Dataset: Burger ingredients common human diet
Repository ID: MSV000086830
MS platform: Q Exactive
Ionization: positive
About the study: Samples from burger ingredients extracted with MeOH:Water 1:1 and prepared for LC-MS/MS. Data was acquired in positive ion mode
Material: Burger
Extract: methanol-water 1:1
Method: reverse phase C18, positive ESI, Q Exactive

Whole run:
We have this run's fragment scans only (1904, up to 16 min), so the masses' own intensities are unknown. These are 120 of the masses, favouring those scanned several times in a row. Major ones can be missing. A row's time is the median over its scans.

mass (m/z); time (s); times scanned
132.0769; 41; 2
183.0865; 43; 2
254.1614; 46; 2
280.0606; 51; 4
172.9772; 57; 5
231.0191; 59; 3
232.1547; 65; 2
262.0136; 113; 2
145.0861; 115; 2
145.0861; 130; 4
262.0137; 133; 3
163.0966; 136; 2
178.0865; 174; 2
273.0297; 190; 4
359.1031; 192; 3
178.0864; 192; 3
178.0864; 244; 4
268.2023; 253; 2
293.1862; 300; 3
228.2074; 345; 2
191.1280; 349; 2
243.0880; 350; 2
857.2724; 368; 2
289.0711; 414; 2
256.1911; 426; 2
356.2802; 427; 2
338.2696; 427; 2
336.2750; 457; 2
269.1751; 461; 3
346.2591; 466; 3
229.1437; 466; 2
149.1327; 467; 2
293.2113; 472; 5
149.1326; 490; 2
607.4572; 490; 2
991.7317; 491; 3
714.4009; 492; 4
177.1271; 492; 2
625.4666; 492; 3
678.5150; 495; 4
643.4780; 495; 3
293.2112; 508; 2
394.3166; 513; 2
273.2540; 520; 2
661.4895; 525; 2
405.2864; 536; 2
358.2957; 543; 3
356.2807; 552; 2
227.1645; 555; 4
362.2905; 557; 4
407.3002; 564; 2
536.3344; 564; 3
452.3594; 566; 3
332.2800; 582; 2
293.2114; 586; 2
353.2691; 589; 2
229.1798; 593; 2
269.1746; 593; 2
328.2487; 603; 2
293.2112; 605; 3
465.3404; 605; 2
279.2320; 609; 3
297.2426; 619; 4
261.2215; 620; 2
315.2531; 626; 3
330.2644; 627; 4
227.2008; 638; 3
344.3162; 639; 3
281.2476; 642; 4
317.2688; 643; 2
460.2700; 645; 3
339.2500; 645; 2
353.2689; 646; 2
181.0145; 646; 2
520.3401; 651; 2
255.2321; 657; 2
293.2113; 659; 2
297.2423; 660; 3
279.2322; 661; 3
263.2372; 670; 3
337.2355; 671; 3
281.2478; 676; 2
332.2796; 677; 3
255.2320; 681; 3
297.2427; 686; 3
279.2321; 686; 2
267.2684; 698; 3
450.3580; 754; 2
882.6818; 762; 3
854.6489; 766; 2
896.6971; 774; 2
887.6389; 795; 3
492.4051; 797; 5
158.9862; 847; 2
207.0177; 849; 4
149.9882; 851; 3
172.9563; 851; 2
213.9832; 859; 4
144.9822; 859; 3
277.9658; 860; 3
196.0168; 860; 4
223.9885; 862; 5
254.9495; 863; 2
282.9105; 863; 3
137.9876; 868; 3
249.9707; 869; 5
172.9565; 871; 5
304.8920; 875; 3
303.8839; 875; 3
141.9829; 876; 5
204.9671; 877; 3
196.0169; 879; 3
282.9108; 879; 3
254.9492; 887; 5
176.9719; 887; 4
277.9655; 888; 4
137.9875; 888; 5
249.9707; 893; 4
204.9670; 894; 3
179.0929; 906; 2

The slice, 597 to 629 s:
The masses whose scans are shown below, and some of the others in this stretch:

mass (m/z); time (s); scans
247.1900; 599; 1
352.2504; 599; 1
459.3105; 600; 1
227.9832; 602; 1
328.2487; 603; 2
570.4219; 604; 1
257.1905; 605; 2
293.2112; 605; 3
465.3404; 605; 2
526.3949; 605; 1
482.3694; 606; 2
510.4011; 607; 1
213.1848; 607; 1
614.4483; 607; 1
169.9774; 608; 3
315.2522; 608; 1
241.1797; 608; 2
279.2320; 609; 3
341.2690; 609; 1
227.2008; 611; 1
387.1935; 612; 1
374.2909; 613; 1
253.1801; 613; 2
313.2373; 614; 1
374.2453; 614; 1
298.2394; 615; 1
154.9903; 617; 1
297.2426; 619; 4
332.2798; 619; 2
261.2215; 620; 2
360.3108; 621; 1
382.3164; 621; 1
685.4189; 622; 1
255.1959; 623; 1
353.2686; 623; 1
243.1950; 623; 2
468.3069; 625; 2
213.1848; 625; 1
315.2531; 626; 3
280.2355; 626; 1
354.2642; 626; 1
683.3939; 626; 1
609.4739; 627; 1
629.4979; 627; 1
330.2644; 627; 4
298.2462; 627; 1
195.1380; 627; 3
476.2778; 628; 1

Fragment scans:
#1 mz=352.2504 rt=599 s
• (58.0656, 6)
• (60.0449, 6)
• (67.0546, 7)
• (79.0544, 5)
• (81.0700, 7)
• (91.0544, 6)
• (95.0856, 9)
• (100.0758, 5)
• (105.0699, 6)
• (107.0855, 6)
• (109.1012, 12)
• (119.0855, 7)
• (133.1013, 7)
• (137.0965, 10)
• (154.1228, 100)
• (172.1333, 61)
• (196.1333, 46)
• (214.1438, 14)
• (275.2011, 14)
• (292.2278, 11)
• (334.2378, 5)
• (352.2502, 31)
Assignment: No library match. No formula scored well. By mass alone: 172.1333 C9H18NO2+, 154.1228 C9H16NO+, 137.0965 C9H13O+, 133.1013 C10H13+, 119.0855 C9H11+, 109.1012 C8H13+, 107.0855 C8H11+, 105.0699 C8H9+, 95.0856 C7H11+, 91.0544 C7H7+, 81.0700 C6H9+, 67.0546 C5H7+, 60.0449 C2H6NO+, 58.0656 C3H8N+.

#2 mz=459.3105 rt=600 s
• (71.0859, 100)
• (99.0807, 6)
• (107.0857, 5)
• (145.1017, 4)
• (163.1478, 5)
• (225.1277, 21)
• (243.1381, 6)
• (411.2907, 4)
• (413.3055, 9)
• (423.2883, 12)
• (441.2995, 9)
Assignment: Composition C28H43O5+; not identified further. Estimated probability 0.99.
Assigned peaks: 71.0859 C5H11+; 99.0807 C6H11O+; 107.0857 C8H11+; 145.1017 C11H13+; 163.1478 C12H19+; 225.1277 C16H17O+; 243.1381 C16H19O2+; 411.2907 C27H39O3+ loss of CH4O2; 413.3055 C27H41O3+ loss of CH2O2; 441.2995 C28H41O4+ loss of H2O

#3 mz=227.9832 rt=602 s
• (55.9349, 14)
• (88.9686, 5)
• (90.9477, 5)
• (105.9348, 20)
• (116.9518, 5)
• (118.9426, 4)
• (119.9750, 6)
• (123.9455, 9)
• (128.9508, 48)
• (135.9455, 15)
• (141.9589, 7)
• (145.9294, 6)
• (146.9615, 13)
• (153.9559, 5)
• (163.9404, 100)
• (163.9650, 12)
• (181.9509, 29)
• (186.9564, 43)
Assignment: Reads as inorganic or metal-containing ion. Estimated probability 0.80.

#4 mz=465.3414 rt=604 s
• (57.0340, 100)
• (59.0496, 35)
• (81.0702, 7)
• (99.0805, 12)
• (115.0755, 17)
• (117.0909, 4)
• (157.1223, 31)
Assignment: Composition C24H49O8+; not identified further. Estimated probability 0.99. Likely class: Organooxygen compounds.
Assigned peaks: 57.0340 C3H5O+; 59.0496 C3H7O+; 81.0702 C6H9+; 99.0805 C6H11O+; 115.0755 C6H11O2+; 117.0909 C6H13O2+; 157.1223 C9H17O2+

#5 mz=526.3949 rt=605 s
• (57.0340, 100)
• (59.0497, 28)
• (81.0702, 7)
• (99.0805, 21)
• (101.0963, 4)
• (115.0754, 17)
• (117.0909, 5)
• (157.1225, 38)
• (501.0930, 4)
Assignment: Likely formula C26H52O9 ([M+NH4]+, ion C26H56NO9+). Estimated probability 0.91. Likely class: Organooxygen compounds.
Assigned peaks: 57.0340 C3H5O+; 59.0497 C3H7O+; 81.0702 C6H9+; 99.0805 C6H11O+; 101.0963 C6H13O+; 115.0754 C6H11O2+; 117.0909 C6H13O2+; 157.1225 C9H17O2+

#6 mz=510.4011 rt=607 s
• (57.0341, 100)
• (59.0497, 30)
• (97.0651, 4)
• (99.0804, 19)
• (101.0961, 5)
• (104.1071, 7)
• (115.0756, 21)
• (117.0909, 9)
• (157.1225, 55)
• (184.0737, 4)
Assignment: Likely formula C26H52O8 ([M+NH4]+, ion C26H56NO8+). Estimated probability 0.74. Likely class: Organooxygen compounds.
Assigned peaks: 57.0341 C3H5O+; 59.0497 C3H7O+; 97.0651 C6H9O+; 99.0804 C6H11O+; 101.0961 C6H13O+; 115.0756 C6H11O2+; 117.0909 C6H13O2+; 157.1225 C9H17O2+
Possible structures for C26H52O8 [M+NH4]+ (probability): C=CCOCC(C)OCC(C)OCC(C)OCC(C)OCC(C)OCC(C)OCC(C)OCC (in silico), p=8%; C=CCOC(C)COC(C)COC(C)COC(C)COC(C)COC(C)COC(C)COCC (in silico), p=4%; other, p=88%

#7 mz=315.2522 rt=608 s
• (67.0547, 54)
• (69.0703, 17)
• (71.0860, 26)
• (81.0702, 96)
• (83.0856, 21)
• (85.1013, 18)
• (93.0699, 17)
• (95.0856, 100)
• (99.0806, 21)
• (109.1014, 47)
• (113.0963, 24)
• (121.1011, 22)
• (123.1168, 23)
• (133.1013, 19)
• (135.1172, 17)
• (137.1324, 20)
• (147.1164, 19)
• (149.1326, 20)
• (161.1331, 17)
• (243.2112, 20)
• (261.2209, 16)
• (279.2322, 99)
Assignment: Likely formula C18H34O4 ([M+H]+, ion C18H35O4+). Estimated probability 0.93. Likely class: Fatty Acyls.
Assigned peaks: 67.0547 C5H7+; 69.0703 C5H9+; 71.0860 C5H11+; 81.0702 C6H9+; 83.0856 C6H11+; 85.1013 C6H13+; 93.0699 C7H9+; 95.0856 C7H11+; 99.0806 C6H11O+; 109.1014 C8H13+; 113.0963 C7H13O+; 121.1011 C9H13+; 123.1168 C9H15+; 133.1013 C10H13+; 135.1172 C10H15+; 137.1324 C10H17+; 147.1164 C11H15+; 149.1326 C11H17+; 161.1331 C12H17+; 243.2112 C18H27+; 261.2209 C18H29O+ loss of 3 H2O; 279.2322 C18H31O2+ loss of 2 H2O

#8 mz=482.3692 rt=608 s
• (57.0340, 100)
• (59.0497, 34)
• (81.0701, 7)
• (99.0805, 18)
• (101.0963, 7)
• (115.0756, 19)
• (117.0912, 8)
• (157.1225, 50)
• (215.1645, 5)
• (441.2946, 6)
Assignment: Likely formula C24H48O8 ([M+NH4]+, ion C24H52NO8+). Estimated probability 0.88. Likely class: Organooxygen compounds.
Assigned peaks: 57.0340 C3H5O+; 59.0497 C3H7O+; 81.0701 C6H9+; 99.0805 C6H11O+; 101.0963 C6H13O+; 115.0756 C6H11O2+; 117.0912 C6H13O2+; 157.1225 C9H17O2+; 215.1645 C12H23O3+
Possible structures for C24H48O8 [M+NH4]+ (probability): C=CCOCC(C)OCC(C)OCC(C)OCC(C)OCC(C)OCC(C)OCC(C)O (in silico), p=22%; other, p=78%

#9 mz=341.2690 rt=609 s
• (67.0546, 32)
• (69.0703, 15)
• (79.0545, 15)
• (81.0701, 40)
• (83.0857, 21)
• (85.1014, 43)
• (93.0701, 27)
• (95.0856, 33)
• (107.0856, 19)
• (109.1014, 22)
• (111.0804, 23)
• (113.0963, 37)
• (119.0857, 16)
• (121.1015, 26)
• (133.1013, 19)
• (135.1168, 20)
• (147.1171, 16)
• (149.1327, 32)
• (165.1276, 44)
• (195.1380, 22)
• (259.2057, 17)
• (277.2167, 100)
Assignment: Likely formula C20H36O4 ([M+H]+, ion C20H37O4+). Estimated probability 0.83.
Assigned peaks: 67.0546 C5H7+; 69.0703 C5H9+; 79.0545 C6H7+; 81.0701 C6H9+; 83.0857 C6H11+; 85.1014 C6H13+; 93.0701 C7H9+; 95.0856 C7H11+; 107.0856 C8H11+; 109.1014 C8H13+; 111.0804 C7H11O+; 113.0963 C7H13O+; 119.0857 C9H11+; 121.1015 C9H13+; 133.1013 C10H13+; 135.1168 C10H15+; 147.1171 C11H15+; 149.1327 C11H17+; 165.1276 C11H17O+; 195.1380 C12H19O2+; 259.2057 C18H27O+; 277.2167 C18H29O2+
Possible structures for C20H36O4 [M+H]+ (probability): dimethyl (E)-octadec-9-enedioate, COC(=O)CCCCCCCC=CCCCCCCCC(=O)OC, p=24%; other, p=76%

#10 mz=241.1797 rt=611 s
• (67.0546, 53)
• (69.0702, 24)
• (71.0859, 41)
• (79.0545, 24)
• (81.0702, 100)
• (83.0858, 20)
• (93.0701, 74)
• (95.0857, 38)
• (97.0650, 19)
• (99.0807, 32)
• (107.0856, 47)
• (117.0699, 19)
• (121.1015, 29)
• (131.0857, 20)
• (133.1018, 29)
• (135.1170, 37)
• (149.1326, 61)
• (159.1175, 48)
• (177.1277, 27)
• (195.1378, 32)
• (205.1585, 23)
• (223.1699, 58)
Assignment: A weak lead: FA 12:2;O ethyl ester, C14H24O3, [M+H]+. Estimated probability 0.56.
Assigned peaks: 67.0546 C5H7+; 69.0702 C5H9+; 71.0859 C5H11+; 79.0545 C6H7+; 81.0702 C6H9+; 83.0858 C6H11+; 93.0701 C7H9+; 95.0857 C7H11+; 97.0650 C6H9O+; 99.0807 C6H11O+; 107.0856 C8H11+; 117.0699 C9H9+; 121.1015 C9H13+; 131.0857 C10H11+; 135.1170 C10H15+; 149.1326 C11H17+ loss of C3H8O3; 159.1175 C12H15+; 177.1277 C12H17O+; 195.1378 C12H19O2+ loss of C2H6O; 205.1585 C14H21O+ loss of 2 H2O; 223.1699 C14H23O2+ loss of H2O

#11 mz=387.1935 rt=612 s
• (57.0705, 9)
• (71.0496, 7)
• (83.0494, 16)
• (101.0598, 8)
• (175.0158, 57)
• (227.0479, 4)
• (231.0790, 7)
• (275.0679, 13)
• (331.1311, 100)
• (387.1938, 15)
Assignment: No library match. Tentative formulas, best first: C19H32O6P+, score 0.45. Precursor loses C4H8 to 331.1311. By mass alone: 101.0598 C5H9O2+, 83.0494 C5H7O+, 71.0496 C4H7O+, 57.0705 C4H9+.

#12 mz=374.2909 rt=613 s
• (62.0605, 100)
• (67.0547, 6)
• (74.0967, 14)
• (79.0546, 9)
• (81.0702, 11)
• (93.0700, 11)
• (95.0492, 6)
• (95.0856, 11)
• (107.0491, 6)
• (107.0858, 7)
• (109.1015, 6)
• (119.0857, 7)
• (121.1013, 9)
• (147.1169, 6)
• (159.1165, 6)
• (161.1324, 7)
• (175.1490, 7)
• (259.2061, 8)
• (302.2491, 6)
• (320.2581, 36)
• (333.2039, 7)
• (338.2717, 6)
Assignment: Likely formula C20H39NO5 ([M+H]+, ion C20H40NO5+). Estimated probability 0.80. Likely class: Organonitrogen compounds.
Assigned peaks: 62.0605 C2H8NO+; 67.0547 C5H7+; 74.0967 C4H12N+; 79.0546 C6H7+; 81.0702 C6H9+; 93.0700 C7H9+; 95.0492 C6H7O+; 95.0856 C7H11+; 107.0491 C7H7O+; 107.0858 C8H11+; 109.1015 C8H13+; 119.0857 C9H11+; 121.1013 C9H13+; 147.1169 C11H15+; 159.1165 C12H15+; 161.1324 C12H17+; 175.1490 C13H19+; 259.2061 C18H27O+; 302.2491 C20H32NO+; 320.2581 C20H34NO2+ loss of 3 H2O

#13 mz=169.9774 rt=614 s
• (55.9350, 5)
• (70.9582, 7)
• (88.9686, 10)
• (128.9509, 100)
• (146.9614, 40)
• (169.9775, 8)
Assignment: Reads as inorganic or metal-containing ion. Estimated probability 0.80.

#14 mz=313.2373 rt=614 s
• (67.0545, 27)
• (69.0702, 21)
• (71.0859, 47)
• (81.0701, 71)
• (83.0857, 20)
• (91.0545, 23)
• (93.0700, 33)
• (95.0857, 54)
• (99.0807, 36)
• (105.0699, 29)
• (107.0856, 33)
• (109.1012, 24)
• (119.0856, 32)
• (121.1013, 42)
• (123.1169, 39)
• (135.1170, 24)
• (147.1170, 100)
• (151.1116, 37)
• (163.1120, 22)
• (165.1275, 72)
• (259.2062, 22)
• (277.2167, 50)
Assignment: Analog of FA 18:3;O; mass difference +18.0106, +H2O. That gives C18H33O4+. Suggests water added: a hydrated form, or a less dehydrated ion of the same compound. The formula is firmer than the structure.
Assigned peaks: 67.0545 C5H7+; 69.0702 C5H9+; 71.0859 C5H11+; 81.0701 C6H9+; 83.0857 C6H11+; 91.0545 C7H7+; 93.0700 C7H9+; 95.0857 C7H11+; 99.0807 C6H11O+; 105.0699 C8H9+; 107.0856 C8H11+; 109.1012 C8H13+; 119.0856 C9H11+; 121.1013 C9H13+; 123.1169 C9H15+; 135.1170 C10H15+; 147.1170 C11H15+; 151.1116 C10H15O+; 163.1120 C11H15O+; 165.1275 C11H17O+; 277.2167 C18H29O2+ loss of 2 H2O

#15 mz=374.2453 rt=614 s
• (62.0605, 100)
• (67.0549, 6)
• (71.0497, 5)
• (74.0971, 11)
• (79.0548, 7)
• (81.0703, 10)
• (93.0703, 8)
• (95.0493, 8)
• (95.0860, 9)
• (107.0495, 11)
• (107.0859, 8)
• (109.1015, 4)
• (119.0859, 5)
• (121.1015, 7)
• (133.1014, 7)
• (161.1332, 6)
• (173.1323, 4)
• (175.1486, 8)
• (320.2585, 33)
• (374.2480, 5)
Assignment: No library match. No formula scored well. By mass alone: 161.1332 C12H17+, 133.1014 C10H13+, 121.1015 C9H13+, 119.0859 C9H11+, 107.0859 C8H11+, 107.0495 C7H7O+, 95.0860 C7H11+, 95.0493 C6H7O+, 93.0703 C7H9+, 81.0703 C6H9+, 79.0548 C6H7+, 74.0971 C4H12N+, 67.0549 C5H7+, 62.0605 C2H8NO+.

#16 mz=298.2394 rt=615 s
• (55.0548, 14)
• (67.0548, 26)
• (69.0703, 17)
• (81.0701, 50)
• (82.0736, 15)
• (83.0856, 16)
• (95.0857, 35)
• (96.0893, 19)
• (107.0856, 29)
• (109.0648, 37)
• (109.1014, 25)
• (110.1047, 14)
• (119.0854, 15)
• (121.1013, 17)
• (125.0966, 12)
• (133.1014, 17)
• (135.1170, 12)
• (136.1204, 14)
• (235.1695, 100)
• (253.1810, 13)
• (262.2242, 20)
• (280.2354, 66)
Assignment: Tentative composition C17H32NO3+. Estimated probability 0.78.
Assigned peaks: 55.0548 C4H7+; 67.0548 C5H7+; 69.0703 C5H9+; 81.0701 C6H9+; 83.0856 C6H11+; 95.0857 C7H11+; 107.0856 C8H11+; 109.0648 C7H9O+; 109.1014 C8H13+; 119.0854 C9H11+; 121.1013 C9H13+; 125.0966 C8H13O+; 133.1014 C10H13+; 135.1170 C10H15+; 235.1695 C15H23O2+; 253.1810 C15H25O3+ loss of C2H7N

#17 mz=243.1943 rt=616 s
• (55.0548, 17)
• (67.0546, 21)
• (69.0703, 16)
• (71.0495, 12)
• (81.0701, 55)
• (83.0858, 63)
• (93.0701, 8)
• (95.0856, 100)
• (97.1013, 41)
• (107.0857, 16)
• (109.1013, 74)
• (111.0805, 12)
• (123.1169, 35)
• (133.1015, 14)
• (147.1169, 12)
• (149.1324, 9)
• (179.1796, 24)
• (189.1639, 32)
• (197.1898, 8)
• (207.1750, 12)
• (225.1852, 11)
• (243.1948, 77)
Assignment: Likely formula C14H26O3 ([M+H]+, ion C14H27O3+). Estimated probability 0.92. Likely class: Fatty Acyls.
Assigned peaks: 55.0548 C4H7+; 67.0546 C5H7+; 69.0703 C5H9+; 71.0495 C4H7O+; 81.0701 C6H9+; 83.0858 C6H11+; 93.0701 C7H9+; 95.0856 C7H11+; 97.1013 C7H13+; 107.0857 C8H11+; 109.1013 C8H13+; 111.0805 C7H11O+; 123.1169 C9H15+; 133.1015 C10H13+; 147.1169 C11H15+; 149.1324 C11H17+; 179.1796 C13H23+ loss of CH2O2 + H2O; 189.1639 C14H21+ loss of 3 H2O; 197.1898 C13H25O+ loss of CH2O2; 207.1750 C14H23O+ loss of 2 H2O; 225.1852 C14H25O2+ loss of H2O; 243.1948 C14H27O3+ (precursor)
Possible structures for C14H26O3 [M+H]+ (probability): 13-keto myristic acid, CC(=O)CCCCCCCCCCCC(=O)O, p=12%; other, p=88%

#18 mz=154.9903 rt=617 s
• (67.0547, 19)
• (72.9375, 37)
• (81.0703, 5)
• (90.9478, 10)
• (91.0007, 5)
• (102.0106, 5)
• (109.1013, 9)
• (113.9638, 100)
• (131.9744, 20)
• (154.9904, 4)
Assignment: Reads as iron adduct ion (FeC4H7N2O+). Estimated probability 0.86.

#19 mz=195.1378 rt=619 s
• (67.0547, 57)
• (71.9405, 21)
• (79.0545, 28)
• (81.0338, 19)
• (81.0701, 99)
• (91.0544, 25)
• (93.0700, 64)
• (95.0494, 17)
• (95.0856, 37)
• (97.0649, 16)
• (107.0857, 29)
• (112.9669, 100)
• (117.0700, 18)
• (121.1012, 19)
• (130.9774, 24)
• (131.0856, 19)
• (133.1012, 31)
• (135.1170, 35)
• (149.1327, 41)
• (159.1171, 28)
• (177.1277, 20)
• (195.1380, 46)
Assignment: Composition C12H19O2+; not identified further. Estimated probability 1.00.
Assigned peaks: 67.0547 C5H7+; 79.0545 C6H7+; 81.0338 C5H5O+; 81.0701 C6H9+; 91.0544 C7H7+; 93.0700 C7H9+; 95.0494 C6H7O+; 95.0856 C7H11+; 97.0649 C6H9O+ loss of C6H10O; 107.0857 C8H11+ loss of C4H8O2; 117.0700 C9H9+; 121.1012 C9H13+ loss of C3H6O2; 131.0856 C10H11+; 133.1012 C10H13+ loss of C2H6O2; 135.1170 C10H15+ loss of C2H4O2; 149.1327 C11H17+ loss of CH2O2; 159.1171 C12H15+ loss of 2 H2O; 177.1277 C12H17O+ loss of H2O; 195.1380 C12H19O2+ (precursor)

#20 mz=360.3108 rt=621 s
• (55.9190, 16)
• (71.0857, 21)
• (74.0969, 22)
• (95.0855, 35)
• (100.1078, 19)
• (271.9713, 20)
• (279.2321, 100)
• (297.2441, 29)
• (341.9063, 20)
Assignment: Tentative composition C20H42NO4+. Estimated probability 0.84.
Assigned peaks: 71.0857 C5H11+; 95.0855 C7H11+; 279.2321 C18H31O2+

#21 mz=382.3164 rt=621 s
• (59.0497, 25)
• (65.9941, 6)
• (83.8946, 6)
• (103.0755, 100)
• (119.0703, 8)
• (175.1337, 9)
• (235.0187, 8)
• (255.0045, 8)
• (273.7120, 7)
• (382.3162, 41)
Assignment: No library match. No formula scored well. By mass alone: 119.0703 C5H11O3+, 103.0755 C5H11O2+, 59.0497 C3H7O+.

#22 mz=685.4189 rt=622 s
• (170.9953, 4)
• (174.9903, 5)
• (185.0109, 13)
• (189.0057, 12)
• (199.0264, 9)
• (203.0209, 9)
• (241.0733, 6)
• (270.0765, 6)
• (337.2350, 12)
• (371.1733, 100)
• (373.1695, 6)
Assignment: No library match. Tentative formulas, best first: C35H62N2O9P+, score 0.09.

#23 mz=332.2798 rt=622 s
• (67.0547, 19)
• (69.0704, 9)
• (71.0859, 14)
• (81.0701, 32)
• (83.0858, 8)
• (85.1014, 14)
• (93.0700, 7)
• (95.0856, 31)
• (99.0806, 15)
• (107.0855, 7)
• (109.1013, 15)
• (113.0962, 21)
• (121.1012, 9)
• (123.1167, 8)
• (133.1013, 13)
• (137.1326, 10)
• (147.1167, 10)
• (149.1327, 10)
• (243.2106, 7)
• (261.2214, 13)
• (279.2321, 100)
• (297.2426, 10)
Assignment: Likely formula C18H34O4 ([M+NH4]+, ion C18H38NO4+). Estimated probability 0.98.
Assigned peaks: 67.0547 C5H7+; 69.0704 C5H9+; 71.0859 C5H11+; 81.0701 C6H9+; 83.0858 C6H11+; 85.1014 C6H13+; 93.0700 C7H9+; 95.0856 C7H11+; 99.0806 C6H11O+; 107.0855 C8H11+; 109.1013 C8H13+; 113.0962 C7H13O+; 121.1012 C9H13+; 123.1167 C9H15+; 133.1013 C10H13+; 137.1326 C10H17+; 147.1167 C11H15+; 149.1327 C11H17+; 243.2106 C18H27+; 261.2214 C18H29O+; 279.2321 C18H31O2+ loss of 2 H2O + NH3; 297.2426 C18H33O3+ loss of H2O + NH3

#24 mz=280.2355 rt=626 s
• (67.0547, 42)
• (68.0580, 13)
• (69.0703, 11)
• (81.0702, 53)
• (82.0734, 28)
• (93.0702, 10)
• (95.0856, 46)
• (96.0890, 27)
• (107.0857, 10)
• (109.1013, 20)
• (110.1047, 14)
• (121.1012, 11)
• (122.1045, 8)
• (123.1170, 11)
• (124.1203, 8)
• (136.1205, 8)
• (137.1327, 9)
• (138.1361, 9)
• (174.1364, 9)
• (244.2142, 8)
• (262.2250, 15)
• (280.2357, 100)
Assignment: Composition C18H31O2+; not identified further. Estimated probability 0.98. Likely class: Fatty Acyls. The selected precursor is its M+1 isotope peak.

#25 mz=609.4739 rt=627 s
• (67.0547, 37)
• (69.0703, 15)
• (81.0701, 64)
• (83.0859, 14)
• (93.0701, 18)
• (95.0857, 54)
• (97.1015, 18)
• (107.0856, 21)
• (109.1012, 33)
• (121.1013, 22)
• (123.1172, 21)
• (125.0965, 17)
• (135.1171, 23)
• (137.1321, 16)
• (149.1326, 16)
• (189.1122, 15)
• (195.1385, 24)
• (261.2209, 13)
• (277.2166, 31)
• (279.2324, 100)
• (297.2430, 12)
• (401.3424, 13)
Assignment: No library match. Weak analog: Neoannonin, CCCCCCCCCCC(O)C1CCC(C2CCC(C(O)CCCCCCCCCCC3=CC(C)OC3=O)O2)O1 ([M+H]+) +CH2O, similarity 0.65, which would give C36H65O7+. Tentative formulas, best first: C36H65O7+, score 0.60. If right, neutral C36H64O7, [M+H]+. Under C36H65O7+: peaks explained: 401.3424 C27H45O2+, 297.2430 C18H33O3+, 279.2324 C18H31O2+, 277.2166 C18H29O2+, 261.2209 C18H29O+, 195.1385 C12H19O2+, 189.1122 C9H17O4+, 149.1326 C11H17+, 137.1321 C10H17+, 135.1171 C10H15+, 125.0965 C8H13O+, 123.1172 C9H15+, 121.1013 C9H13+, 109.1012 C8H13+, 107.0856 C8H11+, 97.1015 C7H13+, 95.0857 C7H11+, 93.0701 C7H9+, 83.0859 C6H11+, 81.0701 C6H9+, 69.0703 C5H9+, 67.0547 C5H7+.

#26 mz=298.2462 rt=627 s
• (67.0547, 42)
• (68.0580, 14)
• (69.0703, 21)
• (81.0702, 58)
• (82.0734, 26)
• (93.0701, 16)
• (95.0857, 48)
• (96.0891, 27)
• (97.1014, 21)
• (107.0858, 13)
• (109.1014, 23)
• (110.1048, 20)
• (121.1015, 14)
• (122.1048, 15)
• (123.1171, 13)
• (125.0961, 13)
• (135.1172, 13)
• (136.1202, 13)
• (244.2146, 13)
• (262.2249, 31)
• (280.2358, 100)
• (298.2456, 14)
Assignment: Composition C18H33O3+; not identified further. The selected precursor is its M+1 isotope peak. Estimated probability 0.98.

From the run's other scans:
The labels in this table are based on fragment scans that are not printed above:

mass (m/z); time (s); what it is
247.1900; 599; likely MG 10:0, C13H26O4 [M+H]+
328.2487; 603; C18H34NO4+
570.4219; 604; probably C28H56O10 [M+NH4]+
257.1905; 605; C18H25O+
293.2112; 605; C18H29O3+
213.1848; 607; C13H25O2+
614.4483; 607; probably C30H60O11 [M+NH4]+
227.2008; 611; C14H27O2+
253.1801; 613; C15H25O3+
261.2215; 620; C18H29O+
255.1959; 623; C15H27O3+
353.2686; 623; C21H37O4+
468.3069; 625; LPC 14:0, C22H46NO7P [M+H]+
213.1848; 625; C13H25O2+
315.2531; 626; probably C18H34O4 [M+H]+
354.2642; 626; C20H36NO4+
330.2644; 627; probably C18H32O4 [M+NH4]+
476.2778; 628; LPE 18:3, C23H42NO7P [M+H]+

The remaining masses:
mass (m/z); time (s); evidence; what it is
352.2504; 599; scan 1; not assigned
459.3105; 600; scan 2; C28H43O5+
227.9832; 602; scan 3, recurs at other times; probably an inorganic or metal-containing ion (perhaps background, or a peak's tail)
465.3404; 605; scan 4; C24H49O8+
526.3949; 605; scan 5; probably C26H52O9 [M+NH4]+
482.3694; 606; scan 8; probably C24H48O8 [M+NH4]+
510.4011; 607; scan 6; probably C26H52O8 [M+NH4]+
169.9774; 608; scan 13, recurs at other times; probably an inorganic or metal-containing ion (perhaps background, or a peak's tail)
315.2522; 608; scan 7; probably C18H34O4 [M+H]+
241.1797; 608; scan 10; tentatively FA 12:2;O ethyl ester, C14H24O3 [M+H]+
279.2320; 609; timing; probably [M+H-2H2O]+ of the molecule that gives 315.2522 (C18H34O4)
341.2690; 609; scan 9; probably C20H36O4 [M+H]+
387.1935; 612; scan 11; not assigned
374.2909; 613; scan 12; probably C20H39NO5 [M+H]+
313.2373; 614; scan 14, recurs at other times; C18H33O4+ (perhaps background, or a peak's tail)
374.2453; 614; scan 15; not assigned
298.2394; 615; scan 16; tentatively C17H32NO3+
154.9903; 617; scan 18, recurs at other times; probably an iron adduct ion (perhaps background, or a peak's tail)
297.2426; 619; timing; probably [M+H-H2O]+ of the molecule that gives 332.2798 (C18H34O4)
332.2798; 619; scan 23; probably C18H34O4 [M+NH4]+
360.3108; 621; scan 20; tentatively C20H42NO4+
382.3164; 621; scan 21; not assigned
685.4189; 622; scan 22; not assigned
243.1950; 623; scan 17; probably C14H26O3 [M+H]+
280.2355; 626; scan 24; perhaps an isotope peak of C18H31O2+
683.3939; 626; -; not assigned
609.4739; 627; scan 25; not assigned
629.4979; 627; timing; probably [2M+H]+ of the molecule that gives 315.2531 (C18H34O4)
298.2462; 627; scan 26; perhaps an isotope peak of C18H33O3+
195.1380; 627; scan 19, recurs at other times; C12H19O2+ (perhaps background, or a peak's tail)

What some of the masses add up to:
- At 608 s, 2 masses probably come from one molecule, C18H34O4: 315.2522 [M+H]+ and 279.2320 [M+H-2H2O]+.
- At 619 s, 2 masses probably come from one molecule, C18H34O4: 332.2798 [M+NH4]+ and 297.2426 [M+H-H2O]+.
- At 626 s, 2 masses probably come from one molecule, C18H34O4: 315.2531 [M+H]+ and 629.4979 [2M+H]+.